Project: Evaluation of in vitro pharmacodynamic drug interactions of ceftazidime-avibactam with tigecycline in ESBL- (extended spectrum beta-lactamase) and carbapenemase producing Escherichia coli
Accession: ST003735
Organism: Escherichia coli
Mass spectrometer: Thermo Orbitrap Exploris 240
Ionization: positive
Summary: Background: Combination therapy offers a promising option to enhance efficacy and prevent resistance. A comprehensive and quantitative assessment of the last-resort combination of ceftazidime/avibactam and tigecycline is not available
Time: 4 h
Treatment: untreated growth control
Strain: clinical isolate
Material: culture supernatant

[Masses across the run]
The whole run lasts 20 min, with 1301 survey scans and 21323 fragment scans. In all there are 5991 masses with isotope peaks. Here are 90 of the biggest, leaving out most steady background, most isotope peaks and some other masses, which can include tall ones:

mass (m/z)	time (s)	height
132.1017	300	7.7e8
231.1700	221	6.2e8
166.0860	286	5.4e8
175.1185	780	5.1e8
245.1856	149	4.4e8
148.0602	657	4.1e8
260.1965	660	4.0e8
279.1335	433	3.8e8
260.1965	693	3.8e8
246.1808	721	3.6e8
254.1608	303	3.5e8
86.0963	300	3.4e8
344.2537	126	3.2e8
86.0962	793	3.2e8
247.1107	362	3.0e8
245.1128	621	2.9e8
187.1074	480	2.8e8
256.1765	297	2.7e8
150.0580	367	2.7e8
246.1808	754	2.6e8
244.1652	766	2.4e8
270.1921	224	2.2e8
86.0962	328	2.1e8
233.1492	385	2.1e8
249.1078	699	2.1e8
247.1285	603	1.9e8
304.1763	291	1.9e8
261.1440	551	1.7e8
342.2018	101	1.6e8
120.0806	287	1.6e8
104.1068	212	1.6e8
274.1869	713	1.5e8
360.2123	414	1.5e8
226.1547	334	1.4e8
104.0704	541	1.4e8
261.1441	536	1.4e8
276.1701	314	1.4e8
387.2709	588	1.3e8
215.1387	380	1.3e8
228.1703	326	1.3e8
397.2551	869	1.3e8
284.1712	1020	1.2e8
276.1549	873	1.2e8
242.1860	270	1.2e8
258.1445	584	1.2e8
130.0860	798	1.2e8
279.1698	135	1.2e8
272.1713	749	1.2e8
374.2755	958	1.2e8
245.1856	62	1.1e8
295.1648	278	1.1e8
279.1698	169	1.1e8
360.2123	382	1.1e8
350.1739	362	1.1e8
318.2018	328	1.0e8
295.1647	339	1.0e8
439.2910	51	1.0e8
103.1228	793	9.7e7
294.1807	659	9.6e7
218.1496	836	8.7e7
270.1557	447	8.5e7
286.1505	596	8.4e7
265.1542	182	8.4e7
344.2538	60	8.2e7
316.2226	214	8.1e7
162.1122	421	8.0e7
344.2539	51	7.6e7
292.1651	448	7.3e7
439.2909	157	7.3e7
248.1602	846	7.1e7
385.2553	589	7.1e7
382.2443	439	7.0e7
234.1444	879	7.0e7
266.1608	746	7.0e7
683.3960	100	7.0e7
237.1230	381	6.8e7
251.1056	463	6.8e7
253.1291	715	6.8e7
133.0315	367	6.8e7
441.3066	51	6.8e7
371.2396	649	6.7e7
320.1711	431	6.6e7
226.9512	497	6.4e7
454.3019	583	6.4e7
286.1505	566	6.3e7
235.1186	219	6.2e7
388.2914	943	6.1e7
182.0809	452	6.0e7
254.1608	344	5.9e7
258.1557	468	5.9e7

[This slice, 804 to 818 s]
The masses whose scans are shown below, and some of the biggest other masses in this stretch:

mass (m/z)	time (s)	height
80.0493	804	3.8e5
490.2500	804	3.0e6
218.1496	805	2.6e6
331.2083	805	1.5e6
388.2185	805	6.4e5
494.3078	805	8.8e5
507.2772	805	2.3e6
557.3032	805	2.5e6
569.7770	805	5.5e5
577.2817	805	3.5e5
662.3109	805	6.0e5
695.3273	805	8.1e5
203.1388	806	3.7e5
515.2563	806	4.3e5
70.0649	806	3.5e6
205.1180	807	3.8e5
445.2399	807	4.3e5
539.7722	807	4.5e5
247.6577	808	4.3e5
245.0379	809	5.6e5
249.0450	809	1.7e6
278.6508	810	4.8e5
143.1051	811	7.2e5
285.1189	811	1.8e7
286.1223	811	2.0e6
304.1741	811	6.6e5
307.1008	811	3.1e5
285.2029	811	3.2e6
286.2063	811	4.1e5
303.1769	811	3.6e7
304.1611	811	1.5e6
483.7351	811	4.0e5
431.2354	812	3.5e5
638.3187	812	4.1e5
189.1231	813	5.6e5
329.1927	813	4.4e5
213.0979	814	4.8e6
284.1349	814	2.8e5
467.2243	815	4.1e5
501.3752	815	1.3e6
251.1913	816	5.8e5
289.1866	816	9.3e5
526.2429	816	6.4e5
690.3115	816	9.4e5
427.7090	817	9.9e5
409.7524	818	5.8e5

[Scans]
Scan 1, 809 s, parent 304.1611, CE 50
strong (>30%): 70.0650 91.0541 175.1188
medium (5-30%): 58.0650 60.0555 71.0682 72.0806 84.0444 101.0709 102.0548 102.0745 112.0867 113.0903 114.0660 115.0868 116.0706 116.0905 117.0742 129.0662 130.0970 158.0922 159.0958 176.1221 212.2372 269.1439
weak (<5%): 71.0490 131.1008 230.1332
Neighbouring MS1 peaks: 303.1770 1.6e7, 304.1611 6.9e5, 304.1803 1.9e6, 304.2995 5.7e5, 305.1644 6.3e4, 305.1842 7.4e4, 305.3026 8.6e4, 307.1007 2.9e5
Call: Likely formula C11H21N5O5 ([M+H]+, ion C11H22N5O5+). Confidence 0.91.
Fragment ions:
- 175.1188 C6H15N4O2+ (C5H7NO3 lost)
- 158.0922 C6H12N3O2+ (C5H10N2O3 lost)
- 130.0970 C5H12N3O+ (C6H10N2O4 lost)
- 129.0662 C5H9N2O2+ (C6H13N3O3 lost)
- 116.0706 C5H10NO2+ (C6H12N4O3 lost)
- 115.0868 C5H11N2O+ (C6H11N3O4 lost)
- 114.0660 C4H8N3O+ (C7H14N2O4 lost)
- 112.0867 C5H10N3+ (C6H12N2O5 lost)
- 102.0548 C4H8NO2+
- 101.0709 C4H9N2O+
- 91.0541 C7H7+
- 84.0444 C4H6NO+
- 72.0806 C4H10N+
- 71.0490 C4H7O+
- 70.0650 C4H8N+
- 58.0650 C3H8N+

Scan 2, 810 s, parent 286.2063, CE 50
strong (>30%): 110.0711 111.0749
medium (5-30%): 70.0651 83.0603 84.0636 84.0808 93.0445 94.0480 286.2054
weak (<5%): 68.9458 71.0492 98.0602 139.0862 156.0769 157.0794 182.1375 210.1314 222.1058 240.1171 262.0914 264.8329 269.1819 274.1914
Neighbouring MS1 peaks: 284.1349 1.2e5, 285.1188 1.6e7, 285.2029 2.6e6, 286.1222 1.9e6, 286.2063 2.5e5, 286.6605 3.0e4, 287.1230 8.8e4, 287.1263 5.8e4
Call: Low-mass fragments fit 110.0711 C5H8N3+, 84.0808 C5H10N+, 83.0603 C4H7N2+, 70.0651 C4H8N+. No formula scored well. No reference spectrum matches. The spectrum may be mixed.

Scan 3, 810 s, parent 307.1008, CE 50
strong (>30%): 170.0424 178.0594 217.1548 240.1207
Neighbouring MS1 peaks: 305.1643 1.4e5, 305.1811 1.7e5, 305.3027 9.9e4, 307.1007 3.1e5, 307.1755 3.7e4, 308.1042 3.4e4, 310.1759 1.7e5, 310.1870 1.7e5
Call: Likely formula C11H16N4O5 ([M+Na]+, ion C11H16N4NaO5+). Confidence 0.92. Likely class: Carboxylic acids and derivatives. A better scan would help confirm this.
Fragment ions:
- 240.1207 C10H16N4O3+•
- 178.0594 C6H9N3NaO2+ (C5H7NO3 lost)
- 170.0424 C5H9NNaO4+ (C6H7N3O lost)
Chance of each structure for C11H16N4O5 [M+Na]+:
- gamma-Glu-His, NC(CCC(=O)NC(Cc1cnc[nH]1)C(=O)O)C(=O)O (0.09)
- Histidylglutamic acid, NC(Cc1c[nH]cn1)C(=O)NC(CCC(=O)O)C(=O)O (0.05)
- other (0.86)

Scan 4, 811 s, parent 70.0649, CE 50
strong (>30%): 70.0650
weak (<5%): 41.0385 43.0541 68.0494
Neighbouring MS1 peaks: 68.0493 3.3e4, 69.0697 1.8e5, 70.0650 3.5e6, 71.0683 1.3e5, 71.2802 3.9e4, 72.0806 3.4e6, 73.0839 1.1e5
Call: Composition C4H8N+; not identified further. Confidence 0.99.
Fragment ions:
- 70.0650 precursor
- 43.0541 C3H7+ (HCN lost)
- 41.0385 C3H5+ (CH3N lost)

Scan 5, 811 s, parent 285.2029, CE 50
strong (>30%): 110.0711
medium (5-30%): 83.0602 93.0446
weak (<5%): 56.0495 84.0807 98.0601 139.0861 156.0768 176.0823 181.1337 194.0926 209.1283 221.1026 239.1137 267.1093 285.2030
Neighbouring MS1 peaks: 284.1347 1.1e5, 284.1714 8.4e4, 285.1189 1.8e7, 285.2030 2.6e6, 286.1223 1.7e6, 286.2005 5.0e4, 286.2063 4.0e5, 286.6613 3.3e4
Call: Ranked ion formulas (unconfirmed): C12H25N6O2+, score 0.59. The first would be C12H24N6O2 as [M+H]+. Assuming C12H25N6O2+: fragments: 110.0711 C5H8N3+, 93.0446 C5H5N2+, 83.0602 C4H7N2+. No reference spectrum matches. The spectrum may be mixed.

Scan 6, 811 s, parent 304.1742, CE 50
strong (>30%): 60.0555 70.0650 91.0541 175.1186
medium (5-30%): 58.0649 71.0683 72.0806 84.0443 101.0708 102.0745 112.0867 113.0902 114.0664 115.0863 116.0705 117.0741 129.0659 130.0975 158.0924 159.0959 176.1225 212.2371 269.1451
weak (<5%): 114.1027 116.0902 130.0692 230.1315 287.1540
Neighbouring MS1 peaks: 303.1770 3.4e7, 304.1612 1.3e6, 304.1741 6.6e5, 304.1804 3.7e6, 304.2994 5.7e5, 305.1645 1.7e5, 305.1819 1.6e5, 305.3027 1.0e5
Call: Low-mass fragments fit 158.0924 C6H12N3O2+, 130.0975 C5H12N3O+, 129.0659 C5H9N2O2+, 116.0705 C5H10NO2+, 115.0863 C5H11N2O+, 114.0664 C4H8N3O+, 112.0867 C5H10N3+, 101.0708 C4H9N2O+, 91.0541 C7H7+, 84.0443 C4H6NO+, 72.0806 C4H10N+, 70.0650 C4H8N+, 58.0649 C3H8N+. No formula scored well. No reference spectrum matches. The spectrum may be mixed.

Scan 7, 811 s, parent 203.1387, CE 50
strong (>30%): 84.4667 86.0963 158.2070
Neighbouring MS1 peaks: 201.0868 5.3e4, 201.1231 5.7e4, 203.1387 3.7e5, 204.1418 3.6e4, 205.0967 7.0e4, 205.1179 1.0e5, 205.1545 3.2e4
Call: Likely formula C9H18N2O3 ([M+H]+, ion C9H19N2O3+). Confidence 0.93. Likely class: Carboxylic acids and derivatives. A better scan would help confirm this.
Fragment ions:
- 86.0963 C5H12N+ (C4H7NO3 lost)
Chance of each structure for C9H18N2O3 [M+H]+:
- Ala-Ile, CCC(C)C(NC(=O)C(C)N)C(=O)O (0.22)
- Ala-Leu, CC(C)CC(NC(=O)C(C)N)C(=O)O (0.04)
- other (0.74)

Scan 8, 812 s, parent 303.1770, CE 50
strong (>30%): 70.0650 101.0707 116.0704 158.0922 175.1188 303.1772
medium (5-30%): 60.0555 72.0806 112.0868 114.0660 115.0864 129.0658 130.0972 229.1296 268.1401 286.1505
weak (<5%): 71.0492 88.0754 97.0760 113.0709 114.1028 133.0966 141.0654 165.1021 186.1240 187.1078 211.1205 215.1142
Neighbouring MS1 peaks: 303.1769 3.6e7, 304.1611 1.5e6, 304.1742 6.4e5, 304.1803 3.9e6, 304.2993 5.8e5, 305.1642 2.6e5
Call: Composition C11H23N6O4+; not identified further. Confidence 1.00. Likely class: Polypeptides.
Fragment ions:
- 303.1772 precursor
- 286.1505 C11H20N5O4+ (NH3 lost)
- 268.1401 C11H18N5O3+ (H2O + NH3 lost)
- 229.1296 C9H17N4O3+ (C2H6N2O lost)
- 175.1188 C6H15N4O2+ (C5H8N2O2 lost)
- 158.0922 C6H12N3O2+ (C5H11N3O2 lost)
- 130.0972 C5H12N3O+ (C6H11N3O3 lost)
- 129.0658 C5H9N2O2+ (C6H14N4O2 lost)
- 116.0704 C5H10NO2+ (C6H13N5O2 lost)
- 115.0864 C5H11N2O+ (C6H12N4O3 lost)
- 114.0660 C4H8N3O+ (C7H15N3O3 lost)
- 112.0868 C5H10N3+ (C6H13N3O4 lost)
- 101.0707 C4H9N2O+
- 72.0806 C4H10N+
- 70.0650 C4H8N+

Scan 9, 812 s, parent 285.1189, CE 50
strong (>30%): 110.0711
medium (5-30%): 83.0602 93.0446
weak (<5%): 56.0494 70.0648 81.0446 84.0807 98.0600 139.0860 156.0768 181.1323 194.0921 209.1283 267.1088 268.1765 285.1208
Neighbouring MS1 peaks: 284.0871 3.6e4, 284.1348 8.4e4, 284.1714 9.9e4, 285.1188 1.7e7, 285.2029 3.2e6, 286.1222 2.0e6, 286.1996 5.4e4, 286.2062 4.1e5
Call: Appears at about the same time as scan 3, and together they fit one molecule, C11H16N4O5, as [M+Na]+ there and [M+H]+ here. That would make the ion C11H17N4O5+.
Fragment ions:
- 285.1208 precursor
- 110.0711 C5H8N3+ (C6H9NO5 lost)
- 93.0446 C5H5N2+ (C6H12N2O5 lost)
- 84.0807 C5H10N+
- 83.0602 C4H7N2+
Chance of each structure for C11H16N4O5 [M+H]+:
- Glutamylhistidine, NC(CCC(=O)O)C(=O)NC(Cc1c[nH]cn1)C(=O)O (0.22)
- other (0.78)

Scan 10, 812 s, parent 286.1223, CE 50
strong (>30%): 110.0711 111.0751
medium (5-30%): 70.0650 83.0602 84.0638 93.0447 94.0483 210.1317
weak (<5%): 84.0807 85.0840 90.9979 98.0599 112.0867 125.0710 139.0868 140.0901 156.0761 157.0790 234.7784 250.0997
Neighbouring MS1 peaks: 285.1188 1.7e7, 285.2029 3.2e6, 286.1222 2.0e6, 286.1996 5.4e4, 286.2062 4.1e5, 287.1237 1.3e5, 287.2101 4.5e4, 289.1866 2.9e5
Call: Likely formula C11H16N4O5 ([M+H]+, ion C11H17N4O5+). Confidence 0.92. Likely class: Carboxylic acids and derivatives. The selected precursor is its M+1 isotope peak.

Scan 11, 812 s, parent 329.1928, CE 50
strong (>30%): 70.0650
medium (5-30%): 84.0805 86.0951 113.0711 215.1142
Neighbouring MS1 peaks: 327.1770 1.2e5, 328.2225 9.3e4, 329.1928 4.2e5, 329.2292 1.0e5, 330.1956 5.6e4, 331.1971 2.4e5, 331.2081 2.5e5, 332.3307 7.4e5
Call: [M+H]+ of C13H24N6O4; a weak lead is Pro-Arg-Gly, NC(N)=NCCCC(NC(=O)C1CCCN1)C(=O)NCC(=O)O or something close to it. Confidence 0.68. Likely class: Polypeptides.
Fragment ions:
- 215.1142 C8H15N4O3+ (C5H10N2O lost)
- 113.0711 C5H9N2O+
- 84.0805 C5H10N+
- 70.0650 C4H8N+

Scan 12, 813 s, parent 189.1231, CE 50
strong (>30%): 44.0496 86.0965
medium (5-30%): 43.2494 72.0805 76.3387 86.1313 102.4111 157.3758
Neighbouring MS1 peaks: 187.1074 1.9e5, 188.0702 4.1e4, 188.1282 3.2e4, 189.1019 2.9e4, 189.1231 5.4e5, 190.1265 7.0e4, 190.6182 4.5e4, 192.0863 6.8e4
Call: Composition C8H17N2O3+; not identified further. Confidence 1.00. Likely class: Carboxylic acids and derivatives.
Fragment ions:
- 86.0965 C5H12N+ (C3H5NO3 lost)
- 72.0805 C4H10N+ (C4H7NO3 lost)
- 44.0496 C2H6N+ (C6H11NO3 lost)

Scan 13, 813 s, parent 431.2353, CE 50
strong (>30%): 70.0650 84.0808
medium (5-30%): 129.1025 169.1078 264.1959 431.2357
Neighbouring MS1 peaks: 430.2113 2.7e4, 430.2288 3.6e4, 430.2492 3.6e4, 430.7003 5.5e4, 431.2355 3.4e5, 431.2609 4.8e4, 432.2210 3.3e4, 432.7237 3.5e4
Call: Ion formula probably C16H31N8O6+. This spectrum alone may not be enough to confirm it. Confidence 0.76.
Fragment ions:
- 431.2357 precursor
- 169.1078 C7H13N4O+
- 129.1025 C6H13N2O+
- 84.0808 C5H10N+
- 70.0650 C4H8N+

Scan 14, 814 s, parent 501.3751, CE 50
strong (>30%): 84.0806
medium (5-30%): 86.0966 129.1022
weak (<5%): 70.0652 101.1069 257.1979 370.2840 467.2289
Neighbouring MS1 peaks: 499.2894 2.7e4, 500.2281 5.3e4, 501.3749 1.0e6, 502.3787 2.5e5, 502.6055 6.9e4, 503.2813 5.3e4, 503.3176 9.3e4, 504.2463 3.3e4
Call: Likely formula C24H48N6O5 ([M+H]+, ion C24H49N6O5+). Confidence 0.98. Likely class: Polypeptides.
Fragment ions:
- 129.1022 C6H13N2O+
- 86.0966 C5H12N+
- 84.0806 C5H10N+

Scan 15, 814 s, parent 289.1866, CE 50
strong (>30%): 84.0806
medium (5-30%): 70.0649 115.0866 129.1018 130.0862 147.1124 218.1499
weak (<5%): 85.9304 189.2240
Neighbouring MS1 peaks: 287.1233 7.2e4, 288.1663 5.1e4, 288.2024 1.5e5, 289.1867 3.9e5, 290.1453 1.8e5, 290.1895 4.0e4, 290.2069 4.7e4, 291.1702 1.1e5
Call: Likely formula C12H24N4O4 ([M+H]+, ion C12H25N4O4+). Confidence 0.99.
Fragment ions:
- 218.1499 C9H20N3O3+ (C3H5NO lost)
- 147.1124 C6H15N2O2+ (C6H10N2O2 lost)
- 130.0862 C6H12NO2+ (C6H13N3O2 lost)
- 129.1018 C6H13N2O+ (C6H12N2O3 lost)
- 115.0866 C5H11N2O+ (C7H14N2O3 lost)
- 84.0806 C5H10N+
- 70.0649 C4H8N+
Chance of each structure for C12H24N4O4 [M+H]+:
- alanylalanyllysine, CC(N)C(=O)NC(C)C(=O)NC(CCCCN)C(=O)O (0.42)
- other (0.58)

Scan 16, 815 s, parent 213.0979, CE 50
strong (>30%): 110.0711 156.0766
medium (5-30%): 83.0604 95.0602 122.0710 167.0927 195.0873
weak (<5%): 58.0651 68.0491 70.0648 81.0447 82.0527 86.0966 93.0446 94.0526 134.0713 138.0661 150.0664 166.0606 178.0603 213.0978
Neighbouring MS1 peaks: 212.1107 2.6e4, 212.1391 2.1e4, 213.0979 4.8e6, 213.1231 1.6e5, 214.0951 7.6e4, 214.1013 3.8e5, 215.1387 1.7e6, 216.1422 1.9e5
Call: [M+H]+ of C8H12N4O3; probably Gly-his, NCC(=O)NC(Cc1cnc[nH]1)C(=O)O or a near isomer. Confidence 0.76. Likely class: Carboxylic acids and derivatives.
Fragment ions:
- 213.0978 precursor
- 195.0873 C8H11N4O2+ (H2O lost)
- 178.0603 C8H8N3O2+ (H2O + NH3 lost)
- 167.0927 C7H11N4O+ (CH2O2 lost)
- 156.0766 C6H10N3O2+ (C2H3NO lost)
- 150.0664 C7H8N3O+ (CH5NO2 lost)
- 122.0710 C6H8N3+ (C2H5NO3 lost)
- 110.0711 C5H8N3+ (C3H5NO3 lost)
- 95.0602 C5H7N2+ (C3H6N2O3 lost)
- 83.0604 C4H7N2+ (C4H6N2O3 lost)

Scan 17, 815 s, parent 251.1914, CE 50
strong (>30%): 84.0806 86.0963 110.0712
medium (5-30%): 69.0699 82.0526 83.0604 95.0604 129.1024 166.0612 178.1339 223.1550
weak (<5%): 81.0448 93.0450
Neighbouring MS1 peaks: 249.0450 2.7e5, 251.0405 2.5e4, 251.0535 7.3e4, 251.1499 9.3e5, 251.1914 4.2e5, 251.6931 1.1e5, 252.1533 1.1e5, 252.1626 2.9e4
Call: Low-mass fragments fit 86.0963 C5H12N+. No formula scored well. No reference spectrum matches. The spectrum may be mixed.

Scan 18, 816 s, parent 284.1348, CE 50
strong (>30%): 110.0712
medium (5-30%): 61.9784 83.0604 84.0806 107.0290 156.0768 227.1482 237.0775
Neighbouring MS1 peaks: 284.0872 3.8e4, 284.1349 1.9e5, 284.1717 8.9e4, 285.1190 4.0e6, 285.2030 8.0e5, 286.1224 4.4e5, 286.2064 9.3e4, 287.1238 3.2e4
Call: Likely formula C11H17N5O4 ([M+H]+, ion C11H18N5O4+). Confidence 0.98.
Fragment ions:
- 156.0768 C6H10N3O2+ (C5H8N2O2 lost)
- 110.0712 C5H8N3+ (C6H10N2O4 lost)
- 84.0806 C5H10N+
- 83.0604 C4H7N2+

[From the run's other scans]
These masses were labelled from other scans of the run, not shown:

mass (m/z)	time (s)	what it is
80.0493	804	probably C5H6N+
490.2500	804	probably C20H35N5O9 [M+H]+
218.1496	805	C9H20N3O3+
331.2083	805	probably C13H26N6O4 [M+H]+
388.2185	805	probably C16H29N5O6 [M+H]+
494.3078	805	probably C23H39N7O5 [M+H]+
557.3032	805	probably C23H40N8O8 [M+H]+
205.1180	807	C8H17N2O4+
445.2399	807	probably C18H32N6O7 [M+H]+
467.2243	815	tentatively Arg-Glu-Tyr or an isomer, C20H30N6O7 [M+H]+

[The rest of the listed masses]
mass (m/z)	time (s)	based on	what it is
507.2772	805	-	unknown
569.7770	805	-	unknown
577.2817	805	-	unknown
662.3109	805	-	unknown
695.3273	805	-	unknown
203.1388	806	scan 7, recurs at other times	probably C9H18N2O3 [M+H]+ (perhaps background, or a peak's tail)
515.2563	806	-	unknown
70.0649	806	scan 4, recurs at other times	C4H8N+ (perhaps background, or a peak's tail)
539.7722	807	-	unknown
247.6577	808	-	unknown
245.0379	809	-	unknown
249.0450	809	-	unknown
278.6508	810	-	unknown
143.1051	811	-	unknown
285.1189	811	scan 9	probably C11H16N4O5 [M+H]+
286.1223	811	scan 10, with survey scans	probably an isotope peak of 285.1189
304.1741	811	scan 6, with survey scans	probably an isotope peak of 303.1769
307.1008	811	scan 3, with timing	probably [M+Na]+ of the molecule that gives 285.1189 (C11H16N4O5)
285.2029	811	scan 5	unknown
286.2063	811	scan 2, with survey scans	probably an isotope peak of 285.2029
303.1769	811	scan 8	C11H23N6O4+
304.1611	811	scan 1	probably C11H21N5O5 [M+H]+
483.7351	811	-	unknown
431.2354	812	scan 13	tentatively C16H31N8O6+
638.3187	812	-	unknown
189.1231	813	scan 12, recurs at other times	C8H17N2O3+ (perhaps background, or a peak's tail)
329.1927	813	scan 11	tentatively Pro-Arg-Gly or an isomer, C13H24N6O4 [M+H]+
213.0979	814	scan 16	likely Gly-his or an isomer, C8H12N4O3 [M+H]+
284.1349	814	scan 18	probably C11H17N5O4 [M+H]+
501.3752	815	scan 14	probably C24H48N6O5 [M+H]+
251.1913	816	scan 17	unknown
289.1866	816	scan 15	probably C12H24N4O4 [M+H]+
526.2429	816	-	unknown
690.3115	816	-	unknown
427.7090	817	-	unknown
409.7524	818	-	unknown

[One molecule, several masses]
- At 811 s, 2 masses probably come from one molecule, C11H16N4O5: 285.1189 [M+H]+ and 307.1008 [M+Na]+.